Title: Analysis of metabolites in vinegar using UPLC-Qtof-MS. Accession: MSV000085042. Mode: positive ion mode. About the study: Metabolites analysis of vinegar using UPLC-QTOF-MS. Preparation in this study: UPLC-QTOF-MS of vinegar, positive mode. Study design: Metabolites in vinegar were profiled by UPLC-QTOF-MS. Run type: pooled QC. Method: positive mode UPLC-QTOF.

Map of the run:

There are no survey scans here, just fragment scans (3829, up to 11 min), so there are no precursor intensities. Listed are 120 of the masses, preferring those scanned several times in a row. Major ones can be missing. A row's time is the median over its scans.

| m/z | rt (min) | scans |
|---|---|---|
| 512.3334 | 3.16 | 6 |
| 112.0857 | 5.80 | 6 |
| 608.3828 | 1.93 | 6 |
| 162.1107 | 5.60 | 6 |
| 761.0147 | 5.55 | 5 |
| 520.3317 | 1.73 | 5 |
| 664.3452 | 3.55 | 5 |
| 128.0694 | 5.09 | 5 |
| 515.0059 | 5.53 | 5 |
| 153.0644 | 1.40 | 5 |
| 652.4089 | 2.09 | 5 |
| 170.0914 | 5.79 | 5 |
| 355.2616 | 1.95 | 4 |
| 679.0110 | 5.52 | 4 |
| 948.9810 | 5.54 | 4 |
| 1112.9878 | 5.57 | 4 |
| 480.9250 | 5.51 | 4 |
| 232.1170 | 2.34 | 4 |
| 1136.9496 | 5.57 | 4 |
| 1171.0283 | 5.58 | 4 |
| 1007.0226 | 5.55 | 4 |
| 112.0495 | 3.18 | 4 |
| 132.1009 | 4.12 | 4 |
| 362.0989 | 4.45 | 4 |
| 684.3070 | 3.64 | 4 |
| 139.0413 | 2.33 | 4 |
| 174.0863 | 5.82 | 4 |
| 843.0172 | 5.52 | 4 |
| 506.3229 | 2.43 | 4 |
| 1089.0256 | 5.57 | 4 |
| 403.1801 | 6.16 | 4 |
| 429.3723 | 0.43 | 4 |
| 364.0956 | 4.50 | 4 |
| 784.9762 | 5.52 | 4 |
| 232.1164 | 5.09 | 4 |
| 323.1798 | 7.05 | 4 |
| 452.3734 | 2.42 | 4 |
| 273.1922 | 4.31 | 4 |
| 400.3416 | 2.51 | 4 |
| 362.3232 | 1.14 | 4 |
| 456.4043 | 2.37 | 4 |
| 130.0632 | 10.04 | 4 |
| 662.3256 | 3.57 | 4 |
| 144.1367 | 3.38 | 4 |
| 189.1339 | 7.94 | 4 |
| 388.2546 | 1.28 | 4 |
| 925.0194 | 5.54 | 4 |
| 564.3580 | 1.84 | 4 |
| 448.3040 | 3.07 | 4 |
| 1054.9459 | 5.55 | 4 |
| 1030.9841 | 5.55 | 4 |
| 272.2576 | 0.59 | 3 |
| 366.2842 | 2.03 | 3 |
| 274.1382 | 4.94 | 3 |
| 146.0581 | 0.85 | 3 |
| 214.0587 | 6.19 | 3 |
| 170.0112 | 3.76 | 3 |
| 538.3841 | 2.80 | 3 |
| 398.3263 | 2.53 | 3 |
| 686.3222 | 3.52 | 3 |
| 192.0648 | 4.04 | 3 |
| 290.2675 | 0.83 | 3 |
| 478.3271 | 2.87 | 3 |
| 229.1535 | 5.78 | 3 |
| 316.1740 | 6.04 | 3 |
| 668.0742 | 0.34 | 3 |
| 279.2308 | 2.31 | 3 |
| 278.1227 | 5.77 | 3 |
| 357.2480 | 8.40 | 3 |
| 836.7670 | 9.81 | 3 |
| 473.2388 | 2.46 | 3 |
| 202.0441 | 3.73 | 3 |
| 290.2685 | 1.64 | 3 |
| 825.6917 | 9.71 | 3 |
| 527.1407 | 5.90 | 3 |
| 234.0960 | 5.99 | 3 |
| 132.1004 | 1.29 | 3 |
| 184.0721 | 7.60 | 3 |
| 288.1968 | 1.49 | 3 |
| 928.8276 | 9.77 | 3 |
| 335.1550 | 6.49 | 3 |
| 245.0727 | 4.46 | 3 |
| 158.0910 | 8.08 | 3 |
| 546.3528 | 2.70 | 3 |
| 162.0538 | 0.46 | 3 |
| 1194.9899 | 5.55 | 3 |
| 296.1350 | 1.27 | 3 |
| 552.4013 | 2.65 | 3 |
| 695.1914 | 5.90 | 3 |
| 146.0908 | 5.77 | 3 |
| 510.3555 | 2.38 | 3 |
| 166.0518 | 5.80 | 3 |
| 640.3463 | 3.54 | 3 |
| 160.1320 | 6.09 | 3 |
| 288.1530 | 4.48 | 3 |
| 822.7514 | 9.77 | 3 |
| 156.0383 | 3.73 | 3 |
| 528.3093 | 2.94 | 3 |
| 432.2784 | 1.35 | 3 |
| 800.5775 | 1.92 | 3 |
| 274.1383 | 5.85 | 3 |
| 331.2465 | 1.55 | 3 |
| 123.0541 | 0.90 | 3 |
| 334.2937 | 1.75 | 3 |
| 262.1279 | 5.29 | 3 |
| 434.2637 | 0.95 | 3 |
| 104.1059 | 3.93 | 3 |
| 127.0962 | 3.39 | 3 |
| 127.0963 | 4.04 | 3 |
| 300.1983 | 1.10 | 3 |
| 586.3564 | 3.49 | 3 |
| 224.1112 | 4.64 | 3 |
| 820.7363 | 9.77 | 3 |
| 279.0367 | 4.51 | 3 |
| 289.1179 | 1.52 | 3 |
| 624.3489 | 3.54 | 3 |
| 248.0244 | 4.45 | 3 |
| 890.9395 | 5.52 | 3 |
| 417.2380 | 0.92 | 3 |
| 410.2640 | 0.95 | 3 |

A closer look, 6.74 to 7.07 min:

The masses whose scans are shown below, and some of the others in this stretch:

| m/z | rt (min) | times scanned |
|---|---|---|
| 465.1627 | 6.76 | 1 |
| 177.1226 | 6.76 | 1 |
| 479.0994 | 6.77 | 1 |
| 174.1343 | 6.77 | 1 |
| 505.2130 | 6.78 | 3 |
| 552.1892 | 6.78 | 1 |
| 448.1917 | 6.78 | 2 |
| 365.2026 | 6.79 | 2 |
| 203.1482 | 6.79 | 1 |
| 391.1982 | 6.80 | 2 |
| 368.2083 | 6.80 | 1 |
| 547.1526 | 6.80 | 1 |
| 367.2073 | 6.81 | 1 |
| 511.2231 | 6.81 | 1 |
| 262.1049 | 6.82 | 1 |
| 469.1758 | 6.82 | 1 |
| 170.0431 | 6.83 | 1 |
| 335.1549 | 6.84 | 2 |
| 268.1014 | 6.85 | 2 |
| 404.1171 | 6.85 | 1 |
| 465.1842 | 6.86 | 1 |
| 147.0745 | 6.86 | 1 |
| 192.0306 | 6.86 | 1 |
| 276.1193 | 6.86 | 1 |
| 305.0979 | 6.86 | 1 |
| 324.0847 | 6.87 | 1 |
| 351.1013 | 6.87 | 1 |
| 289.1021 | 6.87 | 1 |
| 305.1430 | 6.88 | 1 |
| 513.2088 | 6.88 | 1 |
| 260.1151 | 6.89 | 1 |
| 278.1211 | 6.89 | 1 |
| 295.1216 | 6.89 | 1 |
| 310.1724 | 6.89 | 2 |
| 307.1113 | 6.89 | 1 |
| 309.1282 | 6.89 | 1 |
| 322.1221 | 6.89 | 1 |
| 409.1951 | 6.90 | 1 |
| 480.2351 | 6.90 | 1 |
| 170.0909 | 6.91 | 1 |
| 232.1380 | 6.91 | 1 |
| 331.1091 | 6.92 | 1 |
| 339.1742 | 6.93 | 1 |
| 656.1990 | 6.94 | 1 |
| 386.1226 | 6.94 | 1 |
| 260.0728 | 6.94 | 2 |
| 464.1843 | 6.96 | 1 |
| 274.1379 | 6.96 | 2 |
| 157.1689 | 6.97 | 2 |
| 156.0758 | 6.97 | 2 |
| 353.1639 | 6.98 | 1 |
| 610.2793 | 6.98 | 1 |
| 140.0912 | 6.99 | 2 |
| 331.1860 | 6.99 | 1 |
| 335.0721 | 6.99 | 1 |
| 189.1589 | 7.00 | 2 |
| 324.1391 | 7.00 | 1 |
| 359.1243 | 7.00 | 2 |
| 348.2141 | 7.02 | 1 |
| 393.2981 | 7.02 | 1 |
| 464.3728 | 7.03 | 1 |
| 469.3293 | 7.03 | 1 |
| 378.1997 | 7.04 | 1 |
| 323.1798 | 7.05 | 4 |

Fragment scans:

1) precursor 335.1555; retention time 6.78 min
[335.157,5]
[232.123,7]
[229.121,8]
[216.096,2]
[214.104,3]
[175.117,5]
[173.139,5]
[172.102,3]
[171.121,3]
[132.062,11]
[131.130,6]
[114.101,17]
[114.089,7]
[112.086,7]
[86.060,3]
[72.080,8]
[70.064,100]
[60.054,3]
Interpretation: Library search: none. No formula scored well. Low-mass fragments fit 131.130 C5H15N4+, 72.080 C4H10N+, 70.064 C4H8N+.

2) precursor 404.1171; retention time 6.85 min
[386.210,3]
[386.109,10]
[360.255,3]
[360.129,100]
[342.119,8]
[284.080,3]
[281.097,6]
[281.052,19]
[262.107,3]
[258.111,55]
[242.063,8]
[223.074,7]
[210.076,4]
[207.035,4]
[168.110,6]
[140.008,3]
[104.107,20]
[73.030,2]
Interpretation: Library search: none. No formula scored well. Precursor loses H2O to 386.109, CO2 to 360.129. Low-mass fragments fit 104.107 C5H14NO+.

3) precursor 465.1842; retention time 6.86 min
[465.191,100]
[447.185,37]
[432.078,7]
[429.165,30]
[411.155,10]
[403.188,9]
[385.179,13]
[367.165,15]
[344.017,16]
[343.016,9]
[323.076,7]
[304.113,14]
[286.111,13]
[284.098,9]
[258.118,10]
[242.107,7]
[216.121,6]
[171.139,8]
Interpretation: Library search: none. No formula scored well. Precursor loses 2 H2O to 429.165, 3 H2O to 411.155. Low-mass fragments fit 171.139 C10H19O2+.

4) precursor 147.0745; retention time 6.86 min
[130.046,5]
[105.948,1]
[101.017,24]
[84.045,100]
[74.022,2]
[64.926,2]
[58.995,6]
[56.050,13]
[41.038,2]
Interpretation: Glutamine, NC(=O)CCC(N)C(=O)O; C5H10N2O3, [M+H]+. No standard was run.
Fragment ions:
m/z 56.050 C3H6N+ (loss of C2H5NO3)
m/z 84.045 C4H6NO+ (loss of CH5NO2)
Ranked candidates for C5H10N2O3 [M+H]+:
Glutamine, NC(=O)CCC(N)C(=O)O, p=92%
none of these, p=8%

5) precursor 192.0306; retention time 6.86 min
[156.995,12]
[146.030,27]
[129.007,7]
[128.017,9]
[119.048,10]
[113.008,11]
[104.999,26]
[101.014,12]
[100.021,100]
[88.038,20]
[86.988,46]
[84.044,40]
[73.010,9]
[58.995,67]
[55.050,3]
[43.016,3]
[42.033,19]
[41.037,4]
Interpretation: Tentatively 2-methyl-1,3-thiazolidine-2,4-dicarboxylic acid, CC1(C(=O)O)NC(C(=O)O)CS1 (C6H9NO4S, [M+H]+).
Fragment ions:
m/z 42.033 C2H4N+
m/z 58.995 C2H3S+
m/z 73.010 C3H5S+
m/z 84.044 C4H6NO+
m/z 86.988 C3H3OS+
m/z 88.038 C3H6NO2+
m/z 100.021 C4H6NS+ (loss of C2H4O4)
m/z 104.999 C3H5O2S+ (loss of C3H5NO2)
m/z 128.017 C5H6NOS+ (loss of CH2O2 + H2O)
m/z 156.995 C6H5O3S+ (loss of H2O + NH3)
Ranked candidates for C6H9NO4S [M+H]+:
2-methyl-1,3-thiazolidine-2,4-dicarboxylic acid, CC1(C(=O)O)NC(C(=O)O)CS1, p=57%
2-(carboxymethyl)-1,3-thiazolidine-4-carboxylic acid, O=C(O)CC1NC(C(=O)O)CS1, p=6%
thiomorpholine-3,5-dicarboxylic acid, O=C(O)C1CSCC(C(=O)O)N1, p=6%
thiomorpholine-2,5-dicarboxylic acid, O=C(O)C1CSC(C(=O)O)CN1, p=5%
2-methyl-1,3-thiazolidine-2,5-dicarboxylic acid, CC1(C(=O)O)NCC(C(=O)O)S1, p=4%
none of these, p=22%

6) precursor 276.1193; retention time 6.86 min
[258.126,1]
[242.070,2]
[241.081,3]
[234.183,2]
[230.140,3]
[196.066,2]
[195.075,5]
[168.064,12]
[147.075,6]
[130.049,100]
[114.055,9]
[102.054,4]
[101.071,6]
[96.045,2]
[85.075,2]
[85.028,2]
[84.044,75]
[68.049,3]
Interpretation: [M+H]+ of gamma-Glutamylglutamine (C10H17N3O6); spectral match. NC(=O)CCC(NC(=O)CCC(N)C(=O)O)C(=O)O The spectrum does not separate it from Glu-Gln (N=C(O)CCC(N=C(O)C(N)CCC(=O)O)C(=O)O).
Fragment ions:
m/z 84.044 C4H6NO+
m/z 101.071 C4H9N2O+
m/z 130.049 C5H8NO3+
m/z 147.075 C5H11N2O3+
m/z 168.064 C8H10NO3+
m/z 241.081 C10H13N2O5+ (loss of H2O + NH3)

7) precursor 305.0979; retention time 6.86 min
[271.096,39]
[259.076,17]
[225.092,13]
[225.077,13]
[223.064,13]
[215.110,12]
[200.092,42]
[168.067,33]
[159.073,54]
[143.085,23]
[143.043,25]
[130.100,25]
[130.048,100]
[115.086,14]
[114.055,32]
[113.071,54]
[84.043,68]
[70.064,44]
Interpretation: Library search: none. No formula scored well. Low-mass fragments fit 143.043 C5H7N2O3+, 115.086 C5H11N2O+, 70.064 C4H8N+.

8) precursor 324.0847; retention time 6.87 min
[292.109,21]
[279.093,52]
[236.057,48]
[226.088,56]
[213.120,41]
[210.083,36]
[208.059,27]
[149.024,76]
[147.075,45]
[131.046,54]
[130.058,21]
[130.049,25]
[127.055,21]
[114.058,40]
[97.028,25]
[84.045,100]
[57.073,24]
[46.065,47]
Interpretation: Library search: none. No formula scored well. Low-mass fragments fit 84.045 C4H6NO+, 46.065 C2H8N+.

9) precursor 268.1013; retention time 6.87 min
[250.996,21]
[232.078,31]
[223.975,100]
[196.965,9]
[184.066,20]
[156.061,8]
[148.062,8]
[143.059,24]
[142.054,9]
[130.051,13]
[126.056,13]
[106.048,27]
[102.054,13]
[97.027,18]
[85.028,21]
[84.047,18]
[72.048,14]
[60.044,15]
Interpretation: Tentative composition C9H18NO8+.

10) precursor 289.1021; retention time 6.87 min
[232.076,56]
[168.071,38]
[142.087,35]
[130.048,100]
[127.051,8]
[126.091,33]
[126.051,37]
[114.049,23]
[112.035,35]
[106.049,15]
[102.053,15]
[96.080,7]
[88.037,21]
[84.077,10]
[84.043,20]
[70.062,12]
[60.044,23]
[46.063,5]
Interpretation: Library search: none. No formula scored well. Low-mass fragments fit 88.037 C3H6NO2+, 60.044 C2H6NO+.

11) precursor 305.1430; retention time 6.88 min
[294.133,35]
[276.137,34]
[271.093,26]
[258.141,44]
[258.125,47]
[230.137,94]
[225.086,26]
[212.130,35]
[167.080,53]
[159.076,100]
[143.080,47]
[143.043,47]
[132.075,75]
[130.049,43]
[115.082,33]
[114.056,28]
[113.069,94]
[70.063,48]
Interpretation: Likely formula C11H20N4O6 ([M+H]+, ion C11H21N4O6+). Likely class: Carboxylic acids and derivatives.
Fragment ions:
m/z 113.069 C5H9N2O+
m/z 114.056 C5H8NO2+
m/z 130.049 C5H8NO3+
m/z 132.075 C4H10N3O2+
m/z 143.043 C5H7N2O3+
m/z 143.080 C6H11N2O2+
m/z 159.076 C6H11N2O3+
m/z 167.080 C8H11N2O2+
m/z 225.086 C10H13N2O4+
Ranked candidates for C11H20N4O6 [M+H]+:
gamma-glutamylcitrulline, NC(=O)NCCCC(NC(=O)CCC(N)C(=O)O)C(=O)O, p=47%
none of these, p=53%

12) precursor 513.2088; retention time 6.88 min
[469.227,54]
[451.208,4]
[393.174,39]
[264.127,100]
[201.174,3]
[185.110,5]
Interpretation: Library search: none. Tentative formulas, best first: C21H38O12P+, score 0.09.

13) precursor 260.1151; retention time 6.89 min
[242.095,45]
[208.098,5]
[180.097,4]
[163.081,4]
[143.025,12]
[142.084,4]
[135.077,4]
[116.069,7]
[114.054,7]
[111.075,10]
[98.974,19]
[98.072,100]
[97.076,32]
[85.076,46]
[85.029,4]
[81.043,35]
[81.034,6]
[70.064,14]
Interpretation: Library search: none. No formula scored well. Low-mass fragments fit 116.069 C5H10NO2+, 85.076 C4H9N2+, 70.064 C4H8N+.

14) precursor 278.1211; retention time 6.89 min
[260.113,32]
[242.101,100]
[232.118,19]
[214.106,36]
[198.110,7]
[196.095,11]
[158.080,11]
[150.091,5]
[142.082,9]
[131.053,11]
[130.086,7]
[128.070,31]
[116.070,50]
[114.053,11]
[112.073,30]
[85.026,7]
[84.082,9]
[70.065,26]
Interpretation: Likely formula C11H19NO7 ([M+H]+, ion C11H20NO7+). Likely class: Carboxylic acids and derivatives.
Fragment ions:
m/z 70.065 C4H8N+
m/z 84.082 C5H10N+
m/z 112.073 C6H10NO+
m/z 114.053 C5H8NO2+
m/z 116.070 C5H10NO2+
m/z 128.070 C6H10NO2+
m/z 130.086 C6H12NO2+
m/z 150.091 C9H12NO+
m/z 158.080 C7H12NO3+
m/z 196.095 C10H14NO3+
m/z 198.110 C10H16NO3+ (loss of CH4O4)
m/z 214.106 C10H16NO4+ (loss of CH2O2 + H2O)
m/z 232.118 C10H18NO5+ (loss of CH2O2)
m/z 242.101 C11H16NO5+ (loss of 2 H2O)
m/z 260.113 C11H18NO6+ (loss of H2O)
Ranked candidates for C11H19NO7 [M+H]+:
O=C(O)C1CCCN1CC1(O)OCC(O)C(O)C1O, p=9%
N-(1-Deoxy-1-fructosyl)proline, O=C(O)C1CCCN1CC1(O)OC(CO)C(O)C1O, p=7%
O=C(O)C1CCCN1C1C(O)OC(CO)C(O)C1O, p=4%
O=CC(O)C(O)C(O)C(O)CN1CCCC1C(=O)O (in silico), p=3%
none of these, p=77%

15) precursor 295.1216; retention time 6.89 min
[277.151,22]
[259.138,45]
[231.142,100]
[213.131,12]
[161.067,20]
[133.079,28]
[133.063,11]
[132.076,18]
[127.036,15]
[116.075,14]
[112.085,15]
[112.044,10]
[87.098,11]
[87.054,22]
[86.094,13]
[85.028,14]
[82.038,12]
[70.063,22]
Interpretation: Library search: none. No formula scored well. Low-mass fragments fit 87.054 C3H7N2O+, 86.094 C5H12N+, 82.038 C3H4N3+.

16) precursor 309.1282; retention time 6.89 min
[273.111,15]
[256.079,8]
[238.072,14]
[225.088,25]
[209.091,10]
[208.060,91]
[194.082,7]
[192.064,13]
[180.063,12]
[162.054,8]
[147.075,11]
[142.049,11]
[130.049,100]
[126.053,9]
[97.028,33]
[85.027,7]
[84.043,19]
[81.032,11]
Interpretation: Likely formula C11H20N2O8 ([M+H]+, ion C11H21N2O8+).
Fragment ions:
m/z 81.032 C5H5O+
m/z 84.043 C4H6NO+
m/z 85.027 C4H5O2+
m/z 97.028 C5H5O2+
m/z 126.053 C6H8NO2+
m/z 130.049 C5H8NO3+
m/z 142.049 C6H8NO3+
m/z 147.075 C5H11N2O3+
m/z 162.054 C9H8NO2+
m/z 180.063 C9H10NO3+
m/z 192.064 C10H10NO3+
m/z 194.082 C10H12NO3+
m/z 208.060 C10H10NO4+
m/z 209.091 C10H13N2O3+
m/z 225.088 C10H13N2O4+
m/z 238.072 C11H12NO5+
m/z 256.079 C11H14NO6+ (loss of 2 H2O + NH3)
Ranked candidates for C11H20N2O8 [M+H]+:
NC(=O)CCC(NCC(=O)C(O)C(O)C(O)CO)C(=O)O, p=45%
NC(=O)CCC(NC(C=O)C(O)C(O)C(O)CO)C(=O)O (in silico), p=3%
none of these, p=52%

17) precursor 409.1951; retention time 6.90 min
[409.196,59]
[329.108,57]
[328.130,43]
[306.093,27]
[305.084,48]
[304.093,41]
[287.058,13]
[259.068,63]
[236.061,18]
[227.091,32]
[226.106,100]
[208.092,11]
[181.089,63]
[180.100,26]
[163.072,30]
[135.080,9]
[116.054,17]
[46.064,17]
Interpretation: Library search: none. No formula scored well. Low-mass fragments fit 46.064 C2H8N+.

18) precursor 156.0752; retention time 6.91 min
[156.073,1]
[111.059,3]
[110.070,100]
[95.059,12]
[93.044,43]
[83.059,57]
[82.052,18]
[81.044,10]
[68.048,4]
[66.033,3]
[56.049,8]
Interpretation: Neutral formula C6H9N3O2 ([M+H]+); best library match histidine, SMILES NC(Cc1c[nH]cn1)C(=O)O.
Fragment ions:
m/z 56.049 C3H6N+
m/z 68.048 C4H6N+ (loss of C2H4N2O2)
m/z 81.044 C4H5N2+ from *Cc1c[nH]cn1
m/z 83.059 C4H7N2+ from *Cc1c[nH]cn1
m/z 93.044 C5H5N2+ (loss of CH5NO2)
m/z 95.059 C5H7N2+ (loss of CH3NO2)
m/z 110.070 C5H8N3+ histidine immonium

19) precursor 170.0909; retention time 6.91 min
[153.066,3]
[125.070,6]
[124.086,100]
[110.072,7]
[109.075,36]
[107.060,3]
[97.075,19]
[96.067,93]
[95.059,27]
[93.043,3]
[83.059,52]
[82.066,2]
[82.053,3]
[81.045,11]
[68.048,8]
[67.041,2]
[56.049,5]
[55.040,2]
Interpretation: C7H11N3O2, seen as [M+H]+. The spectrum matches 1-Methyl-L-histidine, C(=O)(O)C(N)Cc1cn(C)cn1 (MSI level 2). The isomer 3-methylhistidine (Cn1cncc1CC(N)C(=O)O) fits about as well.
Fragment ions:
m/z 56.049 C3H6N+
m/z 68.048 C4H6N+
m/z 83.059 C4H7N2+ (loss of C3H5NO2)
m/z 95.059 C5H7N2+ (loss of C2H5NO2)
m/z 97.075 C5H9N2+ (loss of C2H3NO2)
m/z 107.060 C6H7N2+ (loss of CH5NO2)
m/z 109.075 C6H9N2+ (loss of CH3NO2)
m/z 124.086 C6H10N3+ (loss of CH2O2)
m/z 125.070 C6H9N2O+ (loss of CH3NO)

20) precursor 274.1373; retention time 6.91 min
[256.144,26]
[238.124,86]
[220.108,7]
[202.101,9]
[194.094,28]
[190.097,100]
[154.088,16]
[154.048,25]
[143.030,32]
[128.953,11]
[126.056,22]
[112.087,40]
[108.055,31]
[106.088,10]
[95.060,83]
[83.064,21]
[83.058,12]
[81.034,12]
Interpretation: Likely formula C11H19N3O5 ([M+H]+, ion C11H20N3O5+). A better scan would help confirm this.
Fragment ions:
m/z 81.034 C5H5O+
m/z 95.060 C5H7N2+
m/z 106.088 C4H12NO2+
m/z 108.055 C5H6N3+
m/z 112.087 C5H10N3+
m/z 126.056 C6H8NO2+
m/z 154.048 C7H8NO3+
m/z 190.097 C10H12N3O+
m/z 220.108 C11H14N3O2+ (loss of 3 H2O)

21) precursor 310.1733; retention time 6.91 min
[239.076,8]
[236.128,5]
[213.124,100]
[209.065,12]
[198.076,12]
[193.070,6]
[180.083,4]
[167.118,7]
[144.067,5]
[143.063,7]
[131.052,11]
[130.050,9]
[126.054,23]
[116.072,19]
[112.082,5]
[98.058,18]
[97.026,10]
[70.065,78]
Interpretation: [M+H]+ of C15H23N3O4; probably Pro-Pro-Pro, O=C(O)C1CCCN1C(=O)C1CCCN1C(=O)C1CCCN1 or a near isomer.
Fragment ions:
m/z 70.065 C4H8N+
m/z 116.072 C5H10NO2+
m/z 126.054 C6H8NO2+
m/z 130.050 C5H8NO3+
m/z 167.118 C9H15N2O+
m/z 198.076 C9H12NO4+
m/z 213.124 C10H17N2O3+ (loss of C5H7NO)
m/z 236.128 C13H18NO3+ (loss of C2H6N2O)

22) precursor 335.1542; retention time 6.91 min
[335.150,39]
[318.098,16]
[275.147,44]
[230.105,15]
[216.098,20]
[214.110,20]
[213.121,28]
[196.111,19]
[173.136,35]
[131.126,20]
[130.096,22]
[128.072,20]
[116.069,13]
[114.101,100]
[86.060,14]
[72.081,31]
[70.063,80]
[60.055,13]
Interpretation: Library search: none. No formula scored well. Low-mass fragments fit 128.072 C6H10NO2+, 116.069 C5H10NO2+, 86.060 C4H8NO+, 72.081 C4H10N+, 70.063 C4H8N+.

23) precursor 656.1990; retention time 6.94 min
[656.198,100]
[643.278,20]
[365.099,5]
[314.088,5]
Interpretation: Tentative composition C23H39NNaO19+.

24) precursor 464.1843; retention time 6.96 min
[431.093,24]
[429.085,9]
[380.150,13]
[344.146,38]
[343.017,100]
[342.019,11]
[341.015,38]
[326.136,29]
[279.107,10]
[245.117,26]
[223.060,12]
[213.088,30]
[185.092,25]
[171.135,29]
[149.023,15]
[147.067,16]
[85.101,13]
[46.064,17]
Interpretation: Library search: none. No formula scored well. Low-mass fragments fit 85.101 C6H13+, 46.064 C2H8N+.

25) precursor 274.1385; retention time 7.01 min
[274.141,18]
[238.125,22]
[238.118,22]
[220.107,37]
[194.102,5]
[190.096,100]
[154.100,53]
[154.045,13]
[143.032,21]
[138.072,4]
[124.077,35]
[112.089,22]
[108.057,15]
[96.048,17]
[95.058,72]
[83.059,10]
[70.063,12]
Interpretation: Likely formula C11H19N3O5 ([M+H]+, ion C11H20N3O5+).
Fragment ions:
m/z 70.063 C4H8N+
m/z 83.059 C4H7N2+
m/z 190.096 C10H12N3O+
m/z 194.102 C7H16NO5+ (loss of C4H4N2)
m/z 220.107 C11H14N3O2+ (loss of 3 H2O)
m/z 238.118 C11H16N3O3+ (loss of 2 H2O)
m/z 274.141 precursor

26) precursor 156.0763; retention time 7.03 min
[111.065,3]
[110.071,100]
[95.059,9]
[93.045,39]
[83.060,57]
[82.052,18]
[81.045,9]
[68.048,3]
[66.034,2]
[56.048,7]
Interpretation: Level 2: histidine | C6H9N3O2 | [M+H]+ | NC(Cc1c[nH]cn1)C(=O)O.
Fragment ions:
m/z 56.048 C3H6N+
m/z 68.048 C4H6N+ (loss of C2H4N2O2)
m/z 81.045 C4H5N2+ from *Cc1c[nH]cn1
m/z 83.060 C4H7N2+ from *Cc1c[nH]cn1
m/z 93.045 C5H5N2+ (loss of CH5NO2)
m/z 95.059 C5H7N2+ (loss of CH3NO2)
m/z 110.071 C5H8N3+ histidine immonium

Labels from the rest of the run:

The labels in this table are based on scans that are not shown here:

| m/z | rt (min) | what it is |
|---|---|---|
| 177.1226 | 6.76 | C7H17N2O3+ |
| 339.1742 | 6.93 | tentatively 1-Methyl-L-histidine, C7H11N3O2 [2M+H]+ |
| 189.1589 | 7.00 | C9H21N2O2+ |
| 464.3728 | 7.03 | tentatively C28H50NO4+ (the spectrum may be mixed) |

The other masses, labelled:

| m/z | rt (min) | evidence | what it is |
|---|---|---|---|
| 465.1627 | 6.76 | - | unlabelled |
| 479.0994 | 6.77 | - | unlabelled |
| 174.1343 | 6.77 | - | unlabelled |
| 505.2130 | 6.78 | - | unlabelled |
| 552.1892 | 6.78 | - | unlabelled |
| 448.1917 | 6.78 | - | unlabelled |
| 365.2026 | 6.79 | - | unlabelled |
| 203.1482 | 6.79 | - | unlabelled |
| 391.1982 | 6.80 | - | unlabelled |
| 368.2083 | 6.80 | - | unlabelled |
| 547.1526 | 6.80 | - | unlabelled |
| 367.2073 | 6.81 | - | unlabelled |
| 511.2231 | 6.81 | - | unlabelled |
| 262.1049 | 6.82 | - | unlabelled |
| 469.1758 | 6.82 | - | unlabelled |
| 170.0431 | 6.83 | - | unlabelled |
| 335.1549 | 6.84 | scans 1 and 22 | unlabelled |
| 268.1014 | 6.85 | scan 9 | tentatively C9H18NO8+ |
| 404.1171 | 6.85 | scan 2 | unlabelled |
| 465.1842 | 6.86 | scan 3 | unlabelled |
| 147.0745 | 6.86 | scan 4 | Glutamine, C5H10N2O3 [M+H]+ |
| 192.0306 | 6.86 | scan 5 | tentatively 2-methyl-1,3-thiazolidine-2,4-dicarboxylic acid, C6H9NO4S [M+H]+ |
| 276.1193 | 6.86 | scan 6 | putatively gamma-Glutamylglutamine or an isomer, C10H17N3O6 [M+H]+ |
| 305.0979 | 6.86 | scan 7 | unlabelled |
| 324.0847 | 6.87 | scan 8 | unlabelled |
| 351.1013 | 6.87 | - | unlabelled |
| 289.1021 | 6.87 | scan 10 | unlabelled |
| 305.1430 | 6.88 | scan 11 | probably C11H20N4O6 [M+H]+ |
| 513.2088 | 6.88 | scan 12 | unlabelled |
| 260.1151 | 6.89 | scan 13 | unlabelled |
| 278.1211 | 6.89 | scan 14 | probably C11H19NO7 [M+H]+ |
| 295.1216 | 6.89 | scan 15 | unlabelled |
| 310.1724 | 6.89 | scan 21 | likely Pro-Pro-Pro or an isomer, C15H23N3O4 [M+H]+ |
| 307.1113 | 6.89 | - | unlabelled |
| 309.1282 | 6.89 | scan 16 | probably C11H20N2O8 [M+H]+ |
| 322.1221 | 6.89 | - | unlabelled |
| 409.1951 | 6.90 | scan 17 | unlabelled |
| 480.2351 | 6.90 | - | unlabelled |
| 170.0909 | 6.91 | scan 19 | putatively 1-Methyl-L-histidine or an isomer, C7H11N3O2 [M+H]+ |
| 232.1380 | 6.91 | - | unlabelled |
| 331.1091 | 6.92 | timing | probably [M+Na]+ of the molecule that gives 309.1282 (C11H20N2O8) |
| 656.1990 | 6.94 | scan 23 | tentatively C23H39NNaO19+ |
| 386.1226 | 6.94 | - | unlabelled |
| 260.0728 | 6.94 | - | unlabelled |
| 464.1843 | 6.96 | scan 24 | unlabelled |
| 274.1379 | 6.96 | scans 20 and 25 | probably C11H19N3O5 [M+H]+ |
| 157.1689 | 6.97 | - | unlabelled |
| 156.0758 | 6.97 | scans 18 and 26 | putatively histidine, C6H9N3O2 [M+H]+ |
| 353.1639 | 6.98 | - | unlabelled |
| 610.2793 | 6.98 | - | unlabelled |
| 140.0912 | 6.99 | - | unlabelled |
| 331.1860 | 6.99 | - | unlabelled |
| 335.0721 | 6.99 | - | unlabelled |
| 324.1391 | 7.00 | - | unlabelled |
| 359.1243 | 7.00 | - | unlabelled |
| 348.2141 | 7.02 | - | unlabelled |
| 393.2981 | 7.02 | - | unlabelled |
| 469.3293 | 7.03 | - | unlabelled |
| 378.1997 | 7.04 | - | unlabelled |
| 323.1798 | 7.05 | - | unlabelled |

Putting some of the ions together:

- At 6.89 min, 2 masses probably come from one molecule, C11H20N2O8: 309.1282 [M+H]+ and 331.1091 [M+Na]+.